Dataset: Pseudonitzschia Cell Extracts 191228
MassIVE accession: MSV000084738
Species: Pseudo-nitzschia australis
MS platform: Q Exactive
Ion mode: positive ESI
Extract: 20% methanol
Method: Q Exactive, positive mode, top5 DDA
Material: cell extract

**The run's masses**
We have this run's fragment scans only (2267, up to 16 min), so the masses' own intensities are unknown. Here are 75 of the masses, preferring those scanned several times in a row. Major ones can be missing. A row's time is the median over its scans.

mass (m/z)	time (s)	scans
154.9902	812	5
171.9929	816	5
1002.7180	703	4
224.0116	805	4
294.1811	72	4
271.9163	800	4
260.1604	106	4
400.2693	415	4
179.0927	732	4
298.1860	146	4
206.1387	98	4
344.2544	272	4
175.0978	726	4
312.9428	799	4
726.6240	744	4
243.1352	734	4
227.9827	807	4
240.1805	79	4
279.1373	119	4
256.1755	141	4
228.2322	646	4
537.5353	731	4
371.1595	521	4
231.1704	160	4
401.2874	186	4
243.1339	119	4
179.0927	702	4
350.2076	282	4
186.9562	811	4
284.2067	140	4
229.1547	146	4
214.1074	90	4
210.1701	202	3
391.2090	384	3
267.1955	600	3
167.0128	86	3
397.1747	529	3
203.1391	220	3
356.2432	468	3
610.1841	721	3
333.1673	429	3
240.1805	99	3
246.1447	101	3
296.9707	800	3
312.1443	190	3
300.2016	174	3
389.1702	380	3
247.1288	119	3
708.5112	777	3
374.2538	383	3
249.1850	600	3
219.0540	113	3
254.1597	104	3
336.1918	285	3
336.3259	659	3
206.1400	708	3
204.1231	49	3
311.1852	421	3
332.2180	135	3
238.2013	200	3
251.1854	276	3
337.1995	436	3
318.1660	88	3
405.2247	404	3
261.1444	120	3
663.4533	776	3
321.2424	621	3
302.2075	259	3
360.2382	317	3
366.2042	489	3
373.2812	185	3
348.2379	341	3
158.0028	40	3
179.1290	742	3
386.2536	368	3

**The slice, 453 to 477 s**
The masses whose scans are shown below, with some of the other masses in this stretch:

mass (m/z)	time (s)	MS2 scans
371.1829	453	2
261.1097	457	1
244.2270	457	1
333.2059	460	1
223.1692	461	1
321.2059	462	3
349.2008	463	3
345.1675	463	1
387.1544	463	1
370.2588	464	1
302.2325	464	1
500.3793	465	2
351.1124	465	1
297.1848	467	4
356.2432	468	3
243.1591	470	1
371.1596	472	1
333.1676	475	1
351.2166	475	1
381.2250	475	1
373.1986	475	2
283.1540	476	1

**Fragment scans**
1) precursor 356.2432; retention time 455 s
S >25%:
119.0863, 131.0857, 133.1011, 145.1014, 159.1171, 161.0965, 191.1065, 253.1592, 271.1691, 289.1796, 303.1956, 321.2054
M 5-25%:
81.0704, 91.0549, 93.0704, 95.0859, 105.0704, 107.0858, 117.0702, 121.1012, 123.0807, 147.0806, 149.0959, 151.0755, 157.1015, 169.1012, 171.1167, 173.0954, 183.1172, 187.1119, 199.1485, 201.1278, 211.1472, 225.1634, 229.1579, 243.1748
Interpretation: C19H34NO5+; most likely C19H30O5 as [M+NH4]+. No structure assigned.
Fragment ions: 303.1956 C19H27O3+ | 289.1796 C18H25O3+ | 271.1691 C18H23O2+ | 253.1592 C18H21O+ | 243.1748 C17H23O+ | 225.1634 C17H21+ | 191.1065 C12H15O2+ | 187.1119 C13H15O+ | 183.1172 C14H15+ | 173.0954 C12H13O+ | 171.1167 C13H15+ | 169.1012 C13H13+ | 161.0965 C11H13O+ | 159.1171 C12H15+ | 157.1015 C12H13+ | 151.0755 C9H11O2+ | 149.0959 C10H13O+ | 147.0806 C10H11O+ | 145.1014 C11H13+ | 133.1011 C10H13+ | 131.0857 C10H11+ | 123.0807 C8H11O+ | 121.1012 C9H13+ | 119.0863 C9H11+ | 117.0702 C9H9+ | 107.0858 C8H11+ | 105.0704 C8H9+ | 95.0859 C7H11+ | 93.0704 C7H9+ | 91.0549 C7H7+ | 81.0704 C6H9+

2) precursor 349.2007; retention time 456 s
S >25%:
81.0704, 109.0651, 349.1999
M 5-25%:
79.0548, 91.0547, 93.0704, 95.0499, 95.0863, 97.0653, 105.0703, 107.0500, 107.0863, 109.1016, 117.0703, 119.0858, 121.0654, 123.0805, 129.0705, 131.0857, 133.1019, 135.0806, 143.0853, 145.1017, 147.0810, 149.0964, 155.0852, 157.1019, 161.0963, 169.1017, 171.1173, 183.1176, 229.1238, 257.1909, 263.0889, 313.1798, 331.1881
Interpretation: C20H29O5+; most likely C20H28O5 as [M+H]+. No structure assigned.
Fragment ions: 349.1999 C20H29O5+ (precursor) | 313.1798 C20H25O3+ | 257.1909 C18H25O+ | 183.1176 C14H15+ | 171.1173 C13H15+ | 169.1017 C13H13+ | 161.0963 C11H13O+ | 157.1019 C12H13+ | 155.0852 C12H11+ | 149.0964 C10H13O+ | 147.0810 C10H11O+ | 145.1017 C11H13+ | 143.0853 C11H11+ | 135.0806 C9H11O+ | 133.1019 C10H13+ | 131.0857 C10H11+ | 129.0705 C10H9+ | 123.0805 C8H11O+ | 121.0654 C8H9O+ | 119.0858 C9H11+ | 117.0703 C9H9+ | 109.1016 C8H13+ | 109.0651 C7H9O+ | 107.0863 C8H11+ | 107.0500 C7H7O+ | 105.0703 C8H9+ | 97.0653 C6H9O+ | 95.0863 C7H11+ | 95.0499 C6H7O+ | 93.0704 C7H9+ | 91.0547 C7H7+ | 81.0704 C6H9+ | 79.0548 C6H7+

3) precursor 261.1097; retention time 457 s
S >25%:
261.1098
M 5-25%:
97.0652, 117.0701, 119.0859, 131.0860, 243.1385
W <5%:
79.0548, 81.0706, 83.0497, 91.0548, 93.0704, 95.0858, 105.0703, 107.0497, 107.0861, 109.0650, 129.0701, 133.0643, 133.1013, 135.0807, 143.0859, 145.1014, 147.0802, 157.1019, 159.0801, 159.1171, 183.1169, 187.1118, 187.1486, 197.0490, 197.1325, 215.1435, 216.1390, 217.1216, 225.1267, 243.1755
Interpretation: Tentative composition C13H18NaO4+.
Fragment ions: 261.1098 C13H18NaO4+ (precursor) | 187.1118 C13H15O+ | 159.1171 C12H15+ | 159.0801 C11H11O+ | 157.1019 C12H13+ | 147.0802 C10H11O+ | 145.1014 C11H13+ | 143.0859 C11H11+ | 135.0807 C9H11O+ | 133.1013 C10H13+ | 133.0643 C9H9O+ | 131.0860 C10H11+ | 129.0701 C10H9+ | 119.0859 C9H11+ | 117.0701 C9H9+ | 109.0650 C7H9O+ | 107.0861 C8H11+ | 107.0497 C7H7O+ | 105.0703 C8H9+ | 97.0652 C6H9O+ | 95.0858 C7H11+ | 93.0704 C7H9+ | 91.0548 C7H7+ | 83.0497 C5H7O+ | 81.0706 C6H9+ | 79.0548 C6H7+

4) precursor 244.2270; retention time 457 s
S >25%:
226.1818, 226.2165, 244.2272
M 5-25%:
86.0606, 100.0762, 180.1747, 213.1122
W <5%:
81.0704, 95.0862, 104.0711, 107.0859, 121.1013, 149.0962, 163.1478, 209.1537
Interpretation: C14H30NO2+; most likely C14H29NO2 as [M+H]+. No structure assigned.
Fragment ions: 244.2272 C14H30NO2+ (precursor) | 226.2165 C14H28NO+ | 180.1747 C12H22N+ | 100.0762 C5H10NO+ | 86.0606 C4H8NO+

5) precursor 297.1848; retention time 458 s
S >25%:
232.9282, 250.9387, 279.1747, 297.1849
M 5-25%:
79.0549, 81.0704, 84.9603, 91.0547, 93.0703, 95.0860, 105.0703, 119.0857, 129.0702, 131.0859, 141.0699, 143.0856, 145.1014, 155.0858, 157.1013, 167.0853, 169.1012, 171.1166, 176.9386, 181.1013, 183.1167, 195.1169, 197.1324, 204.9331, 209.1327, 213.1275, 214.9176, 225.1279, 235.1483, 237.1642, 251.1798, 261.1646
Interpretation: Tentative composition C20H25O2+.
Fragment ions: 297.1849 C20H25O2+ (precursor) | 279.1747 C20H23O+ | 261.1646 C20H21+ | 251.1798 C19H23+ | 237.1642 C18H21+ | 235.1483 C18H19+ | 225.1279 C16H17O+ | 213.1275 C15H17O+ | 209.1327 C16H17+ | 197.1324 C15H17+ | 195.1169 C15H15+ | 183.1167 C14H15+ | 181.1013 C14H13+ | 171.1166 C13H15+ | 169.1012 C13H13+ | 167.0853 C13H11+ | 157.1013 C12H13+ | 155.0858 C12H11+ | 145.1014 C11H13+ | 143.0856 C11H11+ | 141.0699 C11H9+ | 131.0859 C10H11+ | 129.0702 C10H9+ | 119.0857 C9H11+ | 105.0703 C8H9+ | 95.0860 C7H11+ | 93.0703 C7H9+ | 91.0547 C7H7+ | 81.0704 C6H9+ | 79.0549 C6H7+

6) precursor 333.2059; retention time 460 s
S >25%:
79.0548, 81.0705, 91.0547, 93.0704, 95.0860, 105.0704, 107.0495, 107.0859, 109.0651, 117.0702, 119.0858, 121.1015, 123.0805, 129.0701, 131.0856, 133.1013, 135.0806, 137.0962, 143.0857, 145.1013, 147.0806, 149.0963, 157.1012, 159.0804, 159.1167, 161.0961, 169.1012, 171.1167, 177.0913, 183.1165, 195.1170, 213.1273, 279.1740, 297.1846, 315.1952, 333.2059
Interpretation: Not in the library, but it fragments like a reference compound (CC12CC(O)C(O)CC1CCC1=C2CC(=O)C2(C)CC(=O)CC12) offset by +14.0157 = +CH2. (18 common, 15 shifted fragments) Formula C20H28O4, [M+H]+. The formula is firmer than the structure.
Fragment ions: 333.2059 C20H29O4+ (precursor) | 315.1952 C20H27O3+ | 297.1846 C20H25O2+ | 279.1740 C20H23O+ | 183.1165 C14H15+ | 177.0913 C11H13O2+ | 171.1167 C13H15+ | 169.1012 C13H13+ | 161.0961 C11H13O+ | 159.1167 C12H15+ | 159.0804 C11H11O+ | 157.1012 C12H13+ | 149.0963 C10H13O+ | 145.1013 C11H13+ | 143.0857 C11H11+ | 137.0962 C9H13O+ | 135.0806 C9H11O+ | 133.1013 C10H13+ | 131.0856 C10H11+ | 129.0701 C10H9+ | 123.0805 C8H11O+ | 121.1015 C9H13+ | 119.0858 C9H11+ | 117.0702 C9H9+ | 109.0651 C7H9O+ | 107.0859 C8H11+ | 105.0704 C8H9+ | 95.0860 C7H11+ | 93.0704 C7H9+ | 91.0547 C7H7+ | 81.0705 C6H9+ | 79.0548 C6H7+

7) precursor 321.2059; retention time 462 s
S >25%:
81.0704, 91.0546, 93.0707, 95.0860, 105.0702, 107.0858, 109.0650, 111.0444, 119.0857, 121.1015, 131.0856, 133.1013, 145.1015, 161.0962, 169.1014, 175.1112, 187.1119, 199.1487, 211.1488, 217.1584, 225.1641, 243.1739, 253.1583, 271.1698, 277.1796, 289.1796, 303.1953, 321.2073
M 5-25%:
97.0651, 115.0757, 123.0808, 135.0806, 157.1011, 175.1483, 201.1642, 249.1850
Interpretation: Composition C19H29O4+; not identified further.
Fragment ions: 321.2073 C19H29O4+ (precursor) | 303.1953 C19H27O3+ | 289.1796 C18H25O3+ | 277.1796 C17H25O3+ | 271.1698 C18H23O2+ | 253.1583 C18H21O+ | 249.1850 C16H25O2+ | 243.1739 C17H23O+ | 225.1641 C17H21+ | 217.1584 C15H21O+ | 211.1488 C16H19+ | 201.1642 C15H21+ | 199.1487 C15H19+ | 187.1119 C13H15O+ | 175.1483 C13H19+ | 175.1112 C12H15O+ | 169.1014 C13H13+ | 161.0962 C11H13O+ | 157.1011 C12H13+ | 145.1015 C11H13+ | 135.0806 C9H11O+ | 133.1013 C10H13+ | 131.0856 C10H11+ | 123.0808 C8H11O+ | 121.1015 C9H13+ | 119.0857 C9H11+ | 115.0757 C6H11O2+ | 111.0444 C6H7O2+ | 109.0650 C7H9O+ | 107.0858 C8H11+ | 105.0702 C8H9+ | 97.0651 C6H9O+ | 95.0860 C7H11+ | 93.0707 C7H9+ | 91.0546 C7H7+ | 81.0704 C6H9+

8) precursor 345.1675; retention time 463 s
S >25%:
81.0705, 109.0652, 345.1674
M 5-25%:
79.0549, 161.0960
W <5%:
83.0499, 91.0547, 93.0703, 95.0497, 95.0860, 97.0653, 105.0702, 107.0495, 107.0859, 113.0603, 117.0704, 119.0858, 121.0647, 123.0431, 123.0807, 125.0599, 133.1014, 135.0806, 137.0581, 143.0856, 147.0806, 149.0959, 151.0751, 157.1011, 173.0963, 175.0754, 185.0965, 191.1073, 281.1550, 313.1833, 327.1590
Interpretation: Tentative composition C18H26NaO5+.
Fragment ions: 345.1674 C18H26NaO5+ (precursor) | 191.1073 C12H15O2+ | 185.0965 C13H13O+ | 175.0754 C11H11O2+ | 173.0963 C12H13O+ | 161.0960 C11H13O+ | 157.1011 C12H13+ | 151.0751 C9H11O2+ | 149.0959 C10H13O+ | 147.0806 C10H11O+ | 143.0856 C11H11+ | 137.0581 C6H10NaO2+ | 135.0806 C9H11O+ | 133.1014 C10H13+ | 125.0599 C7H9O2+ | 123.0807 C8H11O+ | 121.0647 C8H9O+ | 119.0858 C9H11+ | 117.0704 C9H9+ | 113.0603 C6H9O2+ | 109.0652 C7H9O+ | 107.0859 C8H11+ | 107.0495 C7H7O+ | 105.0702 C8H9+ | 97.0653 C6H9O+ | 95.0860 C7H11+ | 95.0497 C6H7O+ | 93.0703 C7H9+ | 91.0547 C7H7+ | 83.0499 C5H7O+ | 81.0705 C6H9+ | 79.0549 C6H7+

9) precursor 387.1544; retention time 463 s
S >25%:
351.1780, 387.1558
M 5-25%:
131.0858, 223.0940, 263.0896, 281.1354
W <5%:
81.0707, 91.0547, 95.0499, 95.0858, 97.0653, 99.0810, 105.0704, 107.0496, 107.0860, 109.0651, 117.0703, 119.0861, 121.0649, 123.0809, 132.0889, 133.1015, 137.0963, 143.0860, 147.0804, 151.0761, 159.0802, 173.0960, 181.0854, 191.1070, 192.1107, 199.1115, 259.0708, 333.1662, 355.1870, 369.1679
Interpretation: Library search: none. Formula: undetermined. Mass differences fit HCl to 351.1780. Small ions: 173.0960 C12H13O+, 151.0761 C9H11O2+, 147.0804 C10H11O+, 137.0963 C9H13O+, 131.0858 C10H11+, 123.0809 C8H11O+, 117.0703 C9H9+, 109.0651 C7H9O+, 107.0860 C8H11+, 105.0704 C8H9+, 95.0858 C7H11+, 91.0547 C7H7+.

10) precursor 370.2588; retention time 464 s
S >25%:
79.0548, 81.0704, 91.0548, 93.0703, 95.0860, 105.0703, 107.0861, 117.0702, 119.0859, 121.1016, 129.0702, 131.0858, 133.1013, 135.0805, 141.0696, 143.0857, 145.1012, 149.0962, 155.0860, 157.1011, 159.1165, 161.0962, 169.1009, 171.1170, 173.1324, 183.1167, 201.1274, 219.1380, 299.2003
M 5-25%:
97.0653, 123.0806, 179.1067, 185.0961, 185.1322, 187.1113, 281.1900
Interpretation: C20H36NO5+; most likely C20H32O5 as [M+NH4]+. No structure assigned.
Fragment ions: 299.2003 C20H27O2+ | 281.1900 C20H25O+ | 201.1274 C14H17O+ | 187.1113 C13H15O+ | 185.1322 C14H17+ | 185.0961 C13H13O+ | 183.1167 C14H15+ | 179.1067 C11H15O2+ | 173.1324 C13H17+ | 171.1170 C13H15+ | 169.1009 C13H13+ | 161.0962 C11H13O+ | 159.1165 C12H15+ | 157.1011 C12H13+ | 155.0860 C12H11+ | 149.0962 C10H13O+ | 145.1012 C11H13+ | 143.0857 C11H11+ | 141.0696 C11H9+ | 135.0805 C9H11O+ | 133.1013 C10H13+ | 131.0858 C10H11+ | 129.0702 C10H9+ | 123.0806 C8H11O+ | 121.1016 C9H13+ | 119.0859 C9H11+ | 117.0702 C9H9+ | 107.0861 C8H11+ | 105.0703 C8H9+ | 97.0653 C6H9O+ | 95.0860 C7H11+ | 93.0703 C7H9+ | 91.0548 C7H7+ | 81.0704 C6H9+ | 79.0548 C6H7+

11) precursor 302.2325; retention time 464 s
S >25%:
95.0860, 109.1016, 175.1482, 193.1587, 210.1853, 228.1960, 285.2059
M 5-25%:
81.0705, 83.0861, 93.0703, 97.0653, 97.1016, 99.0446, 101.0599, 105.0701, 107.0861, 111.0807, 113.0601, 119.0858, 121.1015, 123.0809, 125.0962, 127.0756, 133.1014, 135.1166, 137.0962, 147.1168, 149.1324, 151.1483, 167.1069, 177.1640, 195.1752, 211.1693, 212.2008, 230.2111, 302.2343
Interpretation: Composition C16H32NO4+; not identified further.
Fragment ions: 302.2343 C16H32NO4+ (precursor) | 285.2059 C16H29O4+ | 230.2111 C13H28NO2+ | 228.1960 C13H26NO2+ | 212.2008 C13H26NO+ | 211.1693 C13H23O2+ | 210.1853 C13H24NO+ | 195.1752 C13H23O+ | 193.1587 C13H21O+ | 177.1640 C13H21+ | 175.1482 C13H19+ | 151.1483 C11H19+ | 149.1324 C11H17+ | 147.1168 C11H15+ | 137.0962 C9H13O+ | 135.1166 C10H15+ | 133.1014 C10H13+ | 127.0756 C7H11O2+ | 125.0962 C8H13O+ | 123.0809 C8H11O+ | 121.1015 C9H13+ | 119.0858 C9H11+ | 113.0601 C6H9O2+ | 111.0807 C7H11O+ | 109.1016 C8H13+ | 107.0861 C8H11+ | 105.0701 C8H9+ | 101.0599 C5H9O2+ | 99.0446 C5H7O2+ | 97.1016 C7H13+ | 97.0653 C6H9O+ | 95.0860 C7H11+ | 93.0703 C7H9+ | 83.0861 C6H11+ | 81.0705 C6H9+

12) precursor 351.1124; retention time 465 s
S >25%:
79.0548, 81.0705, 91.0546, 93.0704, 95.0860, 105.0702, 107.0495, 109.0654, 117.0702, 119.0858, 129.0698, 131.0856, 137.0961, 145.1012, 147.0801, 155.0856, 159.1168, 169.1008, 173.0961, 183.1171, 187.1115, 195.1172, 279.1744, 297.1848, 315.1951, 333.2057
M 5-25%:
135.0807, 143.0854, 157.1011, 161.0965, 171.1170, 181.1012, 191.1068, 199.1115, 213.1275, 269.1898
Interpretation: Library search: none. Formula: undetermined. Small ions: 173.0961 C12H13O+, 171.1170 C13H15+, 159.1168 C12H15+, 157.1011 C12H13+, 155.0856 C12H11+, 145.1012 C11H13+, 143.0854 C11H11+, 137.0961 C9H13O+, 135.0807 C9H11O+, 131.0856 C10H11+, 129.0698 C10H9+, 119.0858 C9H11+, 117.0702 C9H9+, 109.0654 C7H9O+, 107.0495 C7H7O+, 105.0702 C8H9+, 95.0860 C7H11+, 93.0704 C7H9+, 91.0546 C7H7+, 81.0705 C6H9+, 79.0548 C6H7+.

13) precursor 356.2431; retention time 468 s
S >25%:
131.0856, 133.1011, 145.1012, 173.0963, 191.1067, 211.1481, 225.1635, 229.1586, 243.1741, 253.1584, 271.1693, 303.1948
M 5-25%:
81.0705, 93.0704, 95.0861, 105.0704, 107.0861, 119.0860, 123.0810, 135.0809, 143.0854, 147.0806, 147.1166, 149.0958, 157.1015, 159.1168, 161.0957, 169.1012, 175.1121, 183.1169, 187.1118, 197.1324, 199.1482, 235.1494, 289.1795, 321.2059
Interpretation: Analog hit: 2-(hydroxymethyl)-3-(3-methoxy-3-oxopropyl)deca-4,6-dienoic acid | CCCC=CC=CC(CCC(=O)OC)C(CO)C(=O)O | [M+NH4]+ | delta +54.0470 | +C4H6. (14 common, 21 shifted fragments) Ion C19H34NO5+, neutral C19H30O5. Treat the relationship as a lead only.
Fragment ions: 321.2059 C19H29O4+ | 289.1795 C18H25O3+ | 271.1693 C18H23O2+ | 253.1584 C18H21O+ | 243.1741 C17H23O+ | 229.1586 C16H21O+ | 225.1635 C17H21+ | 211.1481 C16H19+ | 187.1118 C13H15O+ | 183.1169 C14H15+ | 175.1121 C12H15O+ | 173.0963 C12H13O+ | 161.0957 C11H13O+ | 159.1168 C12H15+ | 157.1015 C12H13+ | 147.1166 C11H15+ | 147.0806 C10H11O+ | 145.1012 C11H13+ | 143.0854 C11H11+ | 135.0809 C9H11O+ | 133.1011 C10H13+ | 131.0856 C10H11+ | 119.0860 C9H11+ | 107.0861 C8H11+ | 105.0704 C8H9+ | 93.0704 C7H9+ | 81.0705 C6H9+

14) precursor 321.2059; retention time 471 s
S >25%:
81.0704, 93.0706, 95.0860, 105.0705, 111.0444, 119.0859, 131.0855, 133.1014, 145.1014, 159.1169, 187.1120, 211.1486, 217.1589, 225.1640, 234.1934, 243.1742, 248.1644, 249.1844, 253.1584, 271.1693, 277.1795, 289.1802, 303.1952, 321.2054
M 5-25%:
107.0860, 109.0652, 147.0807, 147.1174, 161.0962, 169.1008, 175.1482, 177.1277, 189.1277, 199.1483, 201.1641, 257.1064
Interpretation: Composition C19H29O4+; not identified further.
Fragment ions: 321.2054 C19H29O4+ (precursor) | 303.1952 C19H27O3+ | 289.1802 C18H25O3+ | 277.1795 C17H25O3+ | 271.1693 C18H23O2+ | 253.1584 C18H21O+ | 243.1742 C17H23O+ | 225.1640 C17H21+ | 217.1589 C15H21O+ | 211.1486 C16H19+ | 201.1641 C15H21+ | 199.1483 C15H19+ | 189.1277 C13H17O+ | 187.1120 C13H15O+ | 177.1277 C12H17O+ | 175.1482 C13H19+ | 169.1008 C13H13+ | 161.0962 C11H13O+ | 159.1169 C12H15+ | 147.1174 C11H15+ | 147.0807 C10H11O+ | 145.1014 C11H13+ | 133.1014 C10H13+ | 131.0855 C10H11+ | 119.0859 C9H11+ | 111.0444 C6H7O2+ | 109.0652 C7H9O+ | 107.0860 C8H11+ | 105.0705 C8H9+ | 95.0860 C7H11+ | 93.0706 C7H9+ | 81.0704 C6H9+

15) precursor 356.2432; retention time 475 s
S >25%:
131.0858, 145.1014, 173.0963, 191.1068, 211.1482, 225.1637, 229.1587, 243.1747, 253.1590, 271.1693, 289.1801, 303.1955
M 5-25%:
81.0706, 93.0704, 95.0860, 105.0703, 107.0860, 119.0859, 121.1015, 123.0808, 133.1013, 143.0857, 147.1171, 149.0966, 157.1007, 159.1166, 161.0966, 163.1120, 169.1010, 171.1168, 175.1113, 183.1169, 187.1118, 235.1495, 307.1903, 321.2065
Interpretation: C19H34NO5+; most likely C19H30O5 as [M+NH4]+. No structure assigned.
Fragment ions: 321.2065 C19H29O4+ | 307.1903 C18H27O4+ | 303.1955 C19H27O3+ | 289.1801 C18H25O3+ | 271.1693 C18H23O2+ | 253.1590 C18H21O+ | 243.1747 C17H23O+ | 229.1587 C16H21O+ | 225.1637 C17H21+ | 211.1482 C16H19+ | 191.1068 C12H15O2+ | 187.1118 C13H15O+ | 183.1169 C14H15+ | 175.1113 C12H15O+ | 173.0963 C12H13O+ | 171.1168 C13H15+ | 169.1010 C13H13+ | 163.1120 C11H15O+ | 161.0966 C11H13O+ | 159.1166 C12H15+ | 157.1007 C12H13+ | 149.0966 C10H13O+ | 147.1171 C11H15+ | 145.1014 C11H13+ | 143.0857 C11H11+ | 133.1013 C10H13+ | 131.0858 C10H11+ | 123.0808 C8H11O+ | 121.1015 C9H13+ | 119.0859 C9H11+ | 107.0860 C8H11+ | 105.0703 C8H9+ | 95.0860 C7H11+ | 93.0704 C7H9+ | 81.0706 C6H9+

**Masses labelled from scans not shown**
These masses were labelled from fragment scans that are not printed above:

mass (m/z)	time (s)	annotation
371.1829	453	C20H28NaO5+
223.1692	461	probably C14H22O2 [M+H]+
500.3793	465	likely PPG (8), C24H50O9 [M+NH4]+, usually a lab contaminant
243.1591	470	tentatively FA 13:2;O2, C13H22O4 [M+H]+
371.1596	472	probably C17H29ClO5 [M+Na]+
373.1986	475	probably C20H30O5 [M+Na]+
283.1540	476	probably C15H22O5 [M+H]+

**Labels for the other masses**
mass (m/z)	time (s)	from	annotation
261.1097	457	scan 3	tentatively C13H18NaO4+
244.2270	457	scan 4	probably C14H29NO2 [M+H]+
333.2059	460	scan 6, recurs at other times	probably C20H28O4 [M+H]+ (perhaps background, or a peak's tail)
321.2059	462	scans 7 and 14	C19H29O4+
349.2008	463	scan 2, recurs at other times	probably C20H28O5 [M+H]+ (perhaps background, or a peak's tail)
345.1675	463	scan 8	tentatively C18H26NaO5+
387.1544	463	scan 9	no label
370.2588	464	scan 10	probably C20H32O5 [M+NH4]+
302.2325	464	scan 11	C16H32NO4+
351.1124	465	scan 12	no label
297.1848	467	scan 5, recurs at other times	tentatively C20H25O2+ (perhaps background, or a peak's tail)
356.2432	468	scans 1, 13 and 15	probably C19H30O5 [M+NH4]+
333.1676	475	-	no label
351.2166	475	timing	probably [M+H]+ of the molecule that gives 373.1986 (C20H30O5)
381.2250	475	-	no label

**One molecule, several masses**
- At 475 s, 2 masses probably come from one molecule, C20H30O5: 373.1986 [M+Na]+ and 351.2166 [M+H]+.